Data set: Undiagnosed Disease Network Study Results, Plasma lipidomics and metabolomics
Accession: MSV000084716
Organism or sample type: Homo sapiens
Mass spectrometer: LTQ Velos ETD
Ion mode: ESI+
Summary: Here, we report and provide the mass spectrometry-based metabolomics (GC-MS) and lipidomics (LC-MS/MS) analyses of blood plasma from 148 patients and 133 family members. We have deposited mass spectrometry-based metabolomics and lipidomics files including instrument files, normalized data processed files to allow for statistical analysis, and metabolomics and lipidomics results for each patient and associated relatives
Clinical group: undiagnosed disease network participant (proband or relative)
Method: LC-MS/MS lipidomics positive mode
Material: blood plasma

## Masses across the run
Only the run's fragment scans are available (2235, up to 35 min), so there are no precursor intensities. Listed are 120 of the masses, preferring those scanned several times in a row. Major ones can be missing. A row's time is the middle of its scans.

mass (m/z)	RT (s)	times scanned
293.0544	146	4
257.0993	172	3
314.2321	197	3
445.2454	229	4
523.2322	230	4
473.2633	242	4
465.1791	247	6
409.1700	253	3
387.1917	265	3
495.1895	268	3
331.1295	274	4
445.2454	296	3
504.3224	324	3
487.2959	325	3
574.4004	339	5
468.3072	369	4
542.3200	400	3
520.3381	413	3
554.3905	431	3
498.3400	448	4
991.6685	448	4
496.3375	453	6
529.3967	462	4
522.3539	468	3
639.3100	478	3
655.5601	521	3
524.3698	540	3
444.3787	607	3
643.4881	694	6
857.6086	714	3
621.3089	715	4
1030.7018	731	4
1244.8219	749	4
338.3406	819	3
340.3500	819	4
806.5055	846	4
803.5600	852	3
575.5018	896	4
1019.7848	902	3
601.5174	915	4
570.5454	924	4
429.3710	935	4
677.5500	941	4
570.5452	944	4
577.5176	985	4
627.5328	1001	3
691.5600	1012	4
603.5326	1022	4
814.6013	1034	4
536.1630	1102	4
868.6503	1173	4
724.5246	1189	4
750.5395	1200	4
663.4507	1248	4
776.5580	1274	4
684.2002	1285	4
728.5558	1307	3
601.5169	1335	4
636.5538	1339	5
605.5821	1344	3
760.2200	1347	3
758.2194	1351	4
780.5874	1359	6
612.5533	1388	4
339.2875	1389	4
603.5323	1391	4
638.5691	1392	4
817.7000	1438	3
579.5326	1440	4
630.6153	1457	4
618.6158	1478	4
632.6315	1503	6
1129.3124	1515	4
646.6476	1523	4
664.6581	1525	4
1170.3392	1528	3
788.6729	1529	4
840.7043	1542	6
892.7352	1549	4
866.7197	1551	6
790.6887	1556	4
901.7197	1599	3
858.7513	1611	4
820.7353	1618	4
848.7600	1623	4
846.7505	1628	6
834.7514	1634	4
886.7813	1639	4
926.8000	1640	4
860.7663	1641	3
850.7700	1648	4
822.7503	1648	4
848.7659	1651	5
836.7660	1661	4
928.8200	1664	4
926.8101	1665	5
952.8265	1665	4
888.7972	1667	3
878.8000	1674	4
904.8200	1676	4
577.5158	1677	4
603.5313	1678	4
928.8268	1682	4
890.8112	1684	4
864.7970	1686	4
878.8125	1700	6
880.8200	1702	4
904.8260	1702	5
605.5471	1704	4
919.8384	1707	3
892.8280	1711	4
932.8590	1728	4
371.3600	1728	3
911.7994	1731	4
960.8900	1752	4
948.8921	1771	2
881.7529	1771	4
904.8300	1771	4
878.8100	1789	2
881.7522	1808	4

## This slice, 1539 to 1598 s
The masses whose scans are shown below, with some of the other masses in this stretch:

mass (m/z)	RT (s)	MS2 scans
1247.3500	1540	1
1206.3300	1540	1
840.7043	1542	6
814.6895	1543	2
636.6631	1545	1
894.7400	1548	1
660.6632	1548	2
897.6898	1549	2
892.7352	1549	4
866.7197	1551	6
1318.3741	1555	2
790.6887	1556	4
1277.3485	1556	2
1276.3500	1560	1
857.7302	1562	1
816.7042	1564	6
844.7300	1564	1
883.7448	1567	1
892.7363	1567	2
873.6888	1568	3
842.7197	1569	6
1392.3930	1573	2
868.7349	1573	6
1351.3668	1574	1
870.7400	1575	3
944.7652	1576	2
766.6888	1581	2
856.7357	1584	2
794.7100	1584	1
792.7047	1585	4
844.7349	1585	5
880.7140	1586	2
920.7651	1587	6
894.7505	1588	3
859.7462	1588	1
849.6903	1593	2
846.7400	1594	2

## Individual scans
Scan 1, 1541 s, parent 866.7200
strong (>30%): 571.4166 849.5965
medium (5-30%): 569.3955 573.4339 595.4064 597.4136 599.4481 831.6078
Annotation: Ion formula probably C55H96NO6+. Much of the strong signal is not assigned to this ion.

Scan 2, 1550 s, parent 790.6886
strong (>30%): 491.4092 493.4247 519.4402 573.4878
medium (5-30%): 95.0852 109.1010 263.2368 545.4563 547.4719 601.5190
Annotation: [M+NH4]+ of TG 46:3, C49H88O6 (rule-based lipid annotation). Only the total of carbons and double bonds is known.
Assigned peaks: 601.5190: C39H69O4+ | 573.4878: C37H65O4+ | 547.4719: C35H63O4+ | 545.4563: C35H61O4+ | 519.4402: C33H59O4+ | 493.4247: C31H57O4+ | 491.4092: C31H55O4+ | 263.2368: C18H31O+ | 109.1010: C8H13+ | 95.0852: C7H11+

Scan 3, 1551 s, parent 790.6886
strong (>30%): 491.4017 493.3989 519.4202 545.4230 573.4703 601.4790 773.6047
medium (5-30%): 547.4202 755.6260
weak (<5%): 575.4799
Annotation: Ion formula probably C49H92NO6+. Much of the strong signal is not assigned to this ion.

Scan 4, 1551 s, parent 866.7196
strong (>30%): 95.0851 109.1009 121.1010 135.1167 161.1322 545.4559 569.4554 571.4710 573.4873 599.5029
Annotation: Lipid: TG 52:7 (C55H92O6, [M+NH4]+).
Assigned peaks: 599.5029: C39H67O4+ | 573.4873: C37H65O4+ | 571.4710: C37H63O4+ | 569.4554: C37H61O4+ | 545.4559: C35H61O4+ | 161.1322: C12H17+ | 135.1167: C10H15+ | 121.1010: C9H13+ | 109.1009: C8H13+ | 95.0851: C7H11+

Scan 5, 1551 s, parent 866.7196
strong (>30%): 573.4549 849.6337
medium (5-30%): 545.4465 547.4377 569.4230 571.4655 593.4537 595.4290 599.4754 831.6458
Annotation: Ion formula probably C55H96NO6+. Much of the strong signal is not assigned to this ion.

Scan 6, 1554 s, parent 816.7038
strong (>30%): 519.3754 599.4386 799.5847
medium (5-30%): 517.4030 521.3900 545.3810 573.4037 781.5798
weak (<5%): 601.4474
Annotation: Ion formula C51H94NO6+; adduct and structure open. A better scan would help confirm this. Much of the strong signal is not assigned to this ion.

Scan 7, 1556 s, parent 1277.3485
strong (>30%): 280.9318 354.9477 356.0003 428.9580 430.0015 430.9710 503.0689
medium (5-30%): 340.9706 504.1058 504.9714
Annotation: Reads as siloxane background ion. A better scan would help confirm this. Confidence 0.93.

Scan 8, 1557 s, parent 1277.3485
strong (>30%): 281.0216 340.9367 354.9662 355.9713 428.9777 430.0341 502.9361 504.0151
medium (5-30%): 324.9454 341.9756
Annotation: Reads as siloxane background ion. A better scan would help confirm this. Confidence 0.93.

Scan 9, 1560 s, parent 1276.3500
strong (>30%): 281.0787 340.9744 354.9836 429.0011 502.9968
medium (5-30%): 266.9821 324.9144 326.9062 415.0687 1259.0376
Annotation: Reads as siloxane background ion. A better scan would help confirm this. Confidence 0.93.

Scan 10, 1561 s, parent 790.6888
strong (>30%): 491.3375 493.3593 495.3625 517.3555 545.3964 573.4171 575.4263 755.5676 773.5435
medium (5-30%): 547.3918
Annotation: Ion formula probably C49H92NO6+. Much of the strong signal is not assigned to this ion.

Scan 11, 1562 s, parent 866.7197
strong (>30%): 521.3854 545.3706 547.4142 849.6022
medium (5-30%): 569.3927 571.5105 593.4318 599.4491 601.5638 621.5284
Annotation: Ion formula probably C55H96NO6+.

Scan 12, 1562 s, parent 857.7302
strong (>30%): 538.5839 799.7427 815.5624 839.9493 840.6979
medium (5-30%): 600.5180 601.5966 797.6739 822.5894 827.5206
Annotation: Ion formula probably C53H97N2O6+. Another ion of the same compound would help confirm this.

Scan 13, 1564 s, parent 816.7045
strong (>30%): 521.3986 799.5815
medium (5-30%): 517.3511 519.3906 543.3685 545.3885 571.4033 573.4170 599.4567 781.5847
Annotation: Ion formula C51H94NO6+; adduct and structure open. A better scan would help confirm this. Much of the strong signal is not assigned to this ion.

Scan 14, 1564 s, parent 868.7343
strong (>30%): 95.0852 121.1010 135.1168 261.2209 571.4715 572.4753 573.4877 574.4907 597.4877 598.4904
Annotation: [M+NH4]+ of TG 52:6, C55H94O6 (rule-based lipid annotation). Only the total of carbons and double bonds is known.
Assigned peaks: 597.4877: C39H65O4+ | 573.4877: C37H65O4+ | 571.4715: C37H63O4+ | 261.2209: C18H29O+ | 135.1168: C10H15+ | 121.1010: C9H13+ | 95.0852: C7H11+

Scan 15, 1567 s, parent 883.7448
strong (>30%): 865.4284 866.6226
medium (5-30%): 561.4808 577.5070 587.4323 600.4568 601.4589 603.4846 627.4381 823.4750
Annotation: Ion formula probably C55H99N2O6+. Another ion of the same compound would help confirm this.

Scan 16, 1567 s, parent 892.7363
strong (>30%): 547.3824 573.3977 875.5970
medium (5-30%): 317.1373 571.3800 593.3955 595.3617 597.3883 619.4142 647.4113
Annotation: Ion formula probably C57H98NO6+.

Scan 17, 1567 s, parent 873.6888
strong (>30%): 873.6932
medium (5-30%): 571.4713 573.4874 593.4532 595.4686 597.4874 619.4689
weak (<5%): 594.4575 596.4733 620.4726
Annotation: Ion formula probably C55H94NaO6+.

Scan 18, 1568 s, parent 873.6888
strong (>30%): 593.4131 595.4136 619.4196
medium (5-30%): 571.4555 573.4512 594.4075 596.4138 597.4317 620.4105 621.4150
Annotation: Ion formula probably C55H94NaO6+. A better scan would help confirm this.

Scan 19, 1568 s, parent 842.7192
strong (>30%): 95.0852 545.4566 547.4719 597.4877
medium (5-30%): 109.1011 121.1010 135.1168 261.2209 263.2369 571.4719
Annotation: Lipid: TG 50:5 (C53H92O6, [M+NH4]+).
Assigned peaks: 597.4877: C39H65O4+ | 571.4719: C37H63O4+ | 547.4719: C35H63O4+ | 545.4566: C35H61O4+ | 263.2369: C18H31O+ | 261.2209: C18H29O+ | 135.1168: C10H15+ | 121.1010: C9H13+ | 109.1011: C8H13+ | 95.0852: C7H11+

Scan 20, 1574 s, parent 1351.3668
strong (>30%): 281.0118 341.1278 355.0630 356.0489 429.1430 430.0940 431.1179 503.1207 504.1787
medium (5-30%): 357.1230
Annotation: Reads as siloxane background ion. A better scan would help confirm this. Confidence 0.93.

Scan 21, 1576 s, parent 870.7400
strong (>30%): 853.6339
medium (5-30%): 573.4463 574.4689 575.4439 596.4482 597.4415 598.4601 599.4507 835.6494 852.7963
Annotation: Ion formula probably C55H98NO6+. What was isolated is the M+2 isotope of that ion.

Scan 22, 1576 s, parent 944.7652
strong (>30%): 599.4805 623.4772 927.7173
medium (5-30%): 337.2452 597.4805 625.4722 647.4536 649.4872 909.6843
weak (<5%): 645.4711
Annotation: Ion formula probably C61H102NO6+. Much of the strong signal is not assigned to this ion.

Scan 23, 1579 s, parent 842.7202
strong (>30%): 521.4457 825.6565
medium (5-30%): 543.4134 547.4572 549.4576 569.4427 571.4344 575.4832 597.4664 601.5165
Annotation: Ion formula probably C53H96NO6+. Much of the strong signal is not assigned to this ion.

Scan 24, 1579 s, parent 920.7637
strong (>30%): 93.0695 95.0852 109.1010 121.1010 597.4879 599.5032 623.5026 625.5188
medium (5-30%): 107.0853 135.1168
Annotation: triacylglycerol; TG 56:8; C59H98O6; [M+NH4]+.
Assigned peaks: 625.5188: C41H69O4+ | 623.5026: C41H67O4+ | 599.5032: C39H67O4+ | 597.4879: C39H65O4+ | 135.1168: C10H15+ | 121.1010: C9H13+ | 109.1010: C8H13+ | 107.0853: C8H11+ | 95.0852: C7H11+ | 93.0695: C7H9+

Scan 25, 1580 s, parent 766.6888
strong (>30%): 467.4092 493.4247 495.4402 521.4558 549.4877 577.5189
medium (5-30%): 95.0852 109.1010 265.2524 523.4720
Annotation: Level 3: TG 44:1 | C47H88O6 | [M+NH4]+.
Assigned peaks: 577.5189: C37H69O4+ | 549.4877: C35H65O4+ | 523.4720: C33H63O4+ | 521.4558: C33H61O4+ | 495.4402: C31H59O4+ | 493.4247: C31H57O4+ | 467.4092: C29H55O4+ | 265.2524: C18H33O+ | 109.1010: C8H13+ | 95.0852: C7H11+

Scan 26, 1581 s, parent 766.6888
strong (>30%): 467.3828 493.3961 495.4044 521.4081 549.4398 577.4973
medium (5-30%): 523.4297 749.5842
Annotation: Ion formula probably C47H92NO6+. A better scan would help confirm this. Much of the strong signal is not assigned to this ion.

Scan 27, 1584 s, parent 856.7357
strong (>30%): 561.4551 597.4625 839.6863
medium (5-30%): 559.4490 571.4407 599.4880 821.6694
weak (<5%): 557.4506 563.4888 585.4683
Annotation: Ion formula probably C54H98NO6+. Much of the strong signal is not assigned to this ion.

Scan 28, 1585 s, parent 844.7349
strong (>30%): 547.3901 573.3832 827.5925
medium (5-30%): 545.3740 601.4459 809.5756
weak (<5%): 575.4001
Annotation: Ion formula probably C53H98NO6+. Much of the strong signal is not assigned to this ion.

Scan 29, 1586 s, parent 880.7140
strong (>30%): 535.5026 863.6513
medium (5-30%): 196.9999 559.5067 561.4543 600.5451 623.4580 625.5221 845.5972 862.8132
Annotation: Ion formula probably C52H99NO7P+. A better scan would help confirm this.

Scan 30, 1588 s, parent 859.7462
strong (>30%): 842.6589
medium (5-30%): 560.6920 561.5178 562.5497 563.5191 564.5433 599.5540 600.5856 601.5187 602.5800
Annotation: Ion formula probably C53H99N2O6+. Another ion of the same compound would help confirm this.

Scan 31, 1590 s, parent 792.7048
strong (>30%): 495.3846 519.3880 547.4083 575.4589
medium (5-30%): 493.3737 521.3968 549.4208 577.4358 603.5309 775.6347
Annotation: Ion formula probably C49H94NO6+. Much of the strong signal is not assigned to this ion.

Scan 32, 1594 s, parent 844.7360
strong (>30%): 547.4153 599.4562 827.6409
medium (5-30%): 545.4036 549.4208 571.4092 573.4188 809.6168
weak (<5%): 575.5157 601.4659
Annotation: Ion formula probably C53H98NO6+. Much of the strong signal is not assigned to this ion.

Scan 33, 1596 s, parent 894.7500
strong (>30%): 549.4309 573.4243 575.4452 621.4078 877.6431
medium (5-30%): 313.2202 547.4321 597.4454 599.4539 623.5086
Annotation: Ion formula probably C57H100NO6+. Much of the strong signal is not assigned to this ion.

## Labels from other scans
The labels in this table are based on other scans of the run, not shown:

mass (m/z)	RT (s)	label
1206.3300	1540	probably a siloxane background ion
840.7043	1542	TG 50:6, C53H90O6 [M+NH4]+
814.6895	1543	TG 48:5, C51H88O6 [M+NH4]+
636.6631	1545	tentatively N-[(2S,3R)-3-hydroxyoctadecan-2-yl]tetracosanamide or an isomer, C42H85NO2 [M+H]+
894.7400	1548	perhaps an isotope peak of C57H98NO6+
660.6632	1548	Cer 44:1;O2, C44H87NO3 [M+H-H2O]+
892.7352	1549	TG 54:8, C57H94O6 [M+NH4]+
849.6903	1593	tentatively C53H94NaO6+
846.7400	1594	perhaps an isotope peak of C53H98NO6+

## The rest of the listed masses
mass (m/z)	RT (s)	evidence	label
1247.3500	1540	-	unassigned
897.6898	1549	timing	probably [M+Na]+ of the molecule that gives 892.7352 (TG 54:8)
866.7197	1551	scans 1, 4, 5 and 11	TG 52:7, C55H92O6 [M+NH4]+
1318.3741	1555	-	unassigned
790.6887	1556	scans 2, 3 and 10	TG 46:3, C49H88O6 [M+NH4]+
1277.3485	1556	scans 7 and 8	probably a siloxane background ion
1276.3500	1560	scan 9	probably a siloxane background ion
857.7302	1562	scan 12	tentatively C53H97N2O6+
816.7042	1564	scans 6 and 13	probably C51H94NO6+ (the spectrum may be mixed)
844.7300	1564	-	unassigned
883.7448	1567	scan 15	tentatively C55H99N2O6+
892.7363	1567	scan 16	tentatively C57H98NO6+
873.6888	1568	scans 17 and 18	tentatively C55H94NaO6+
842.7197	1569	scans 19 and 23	TG 50:5, C53H92O6 [M+NH4]+
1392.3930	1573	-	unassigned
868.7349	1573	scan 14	TG 52:6, C55H94O6 [M+NH4]+
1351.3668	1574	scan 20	probably a siloxane background ion
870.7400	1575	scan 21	perhaps an isotope peak of C55H98NO6+
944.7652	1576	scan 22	tentatively C61H102NO6+ (the spectrum may be mixed)
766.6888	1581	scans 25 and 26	TG 44:1, C47H88O6 [M+NH4]+
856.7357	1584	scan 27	tentatively C54H98NO6+ (the spectrum may be mixed)
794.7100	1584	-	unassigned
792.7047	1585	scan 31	tentatively C49H94NO6+ (the spectrum may be mixed)
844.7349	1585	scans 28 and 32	tentatively C53H98NO6+ (the spectrum may be mixed)
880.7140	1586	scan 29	tentatively C52H99NO7P+
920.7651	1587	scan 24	TG 56:8, C59H98O6 [M+NH4]+
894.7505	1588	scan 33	tentatively C57H100NO6+ (the spectrum may be mixed)
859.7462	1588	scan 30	tentatively C53H99N2O6+

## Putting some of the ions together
- At 1549 s, 2 masses probably come from one molecule, TG 54:8 (C57H94O6): 892.7352 [M+NH4]+ and 897.6898 [M+Na]+.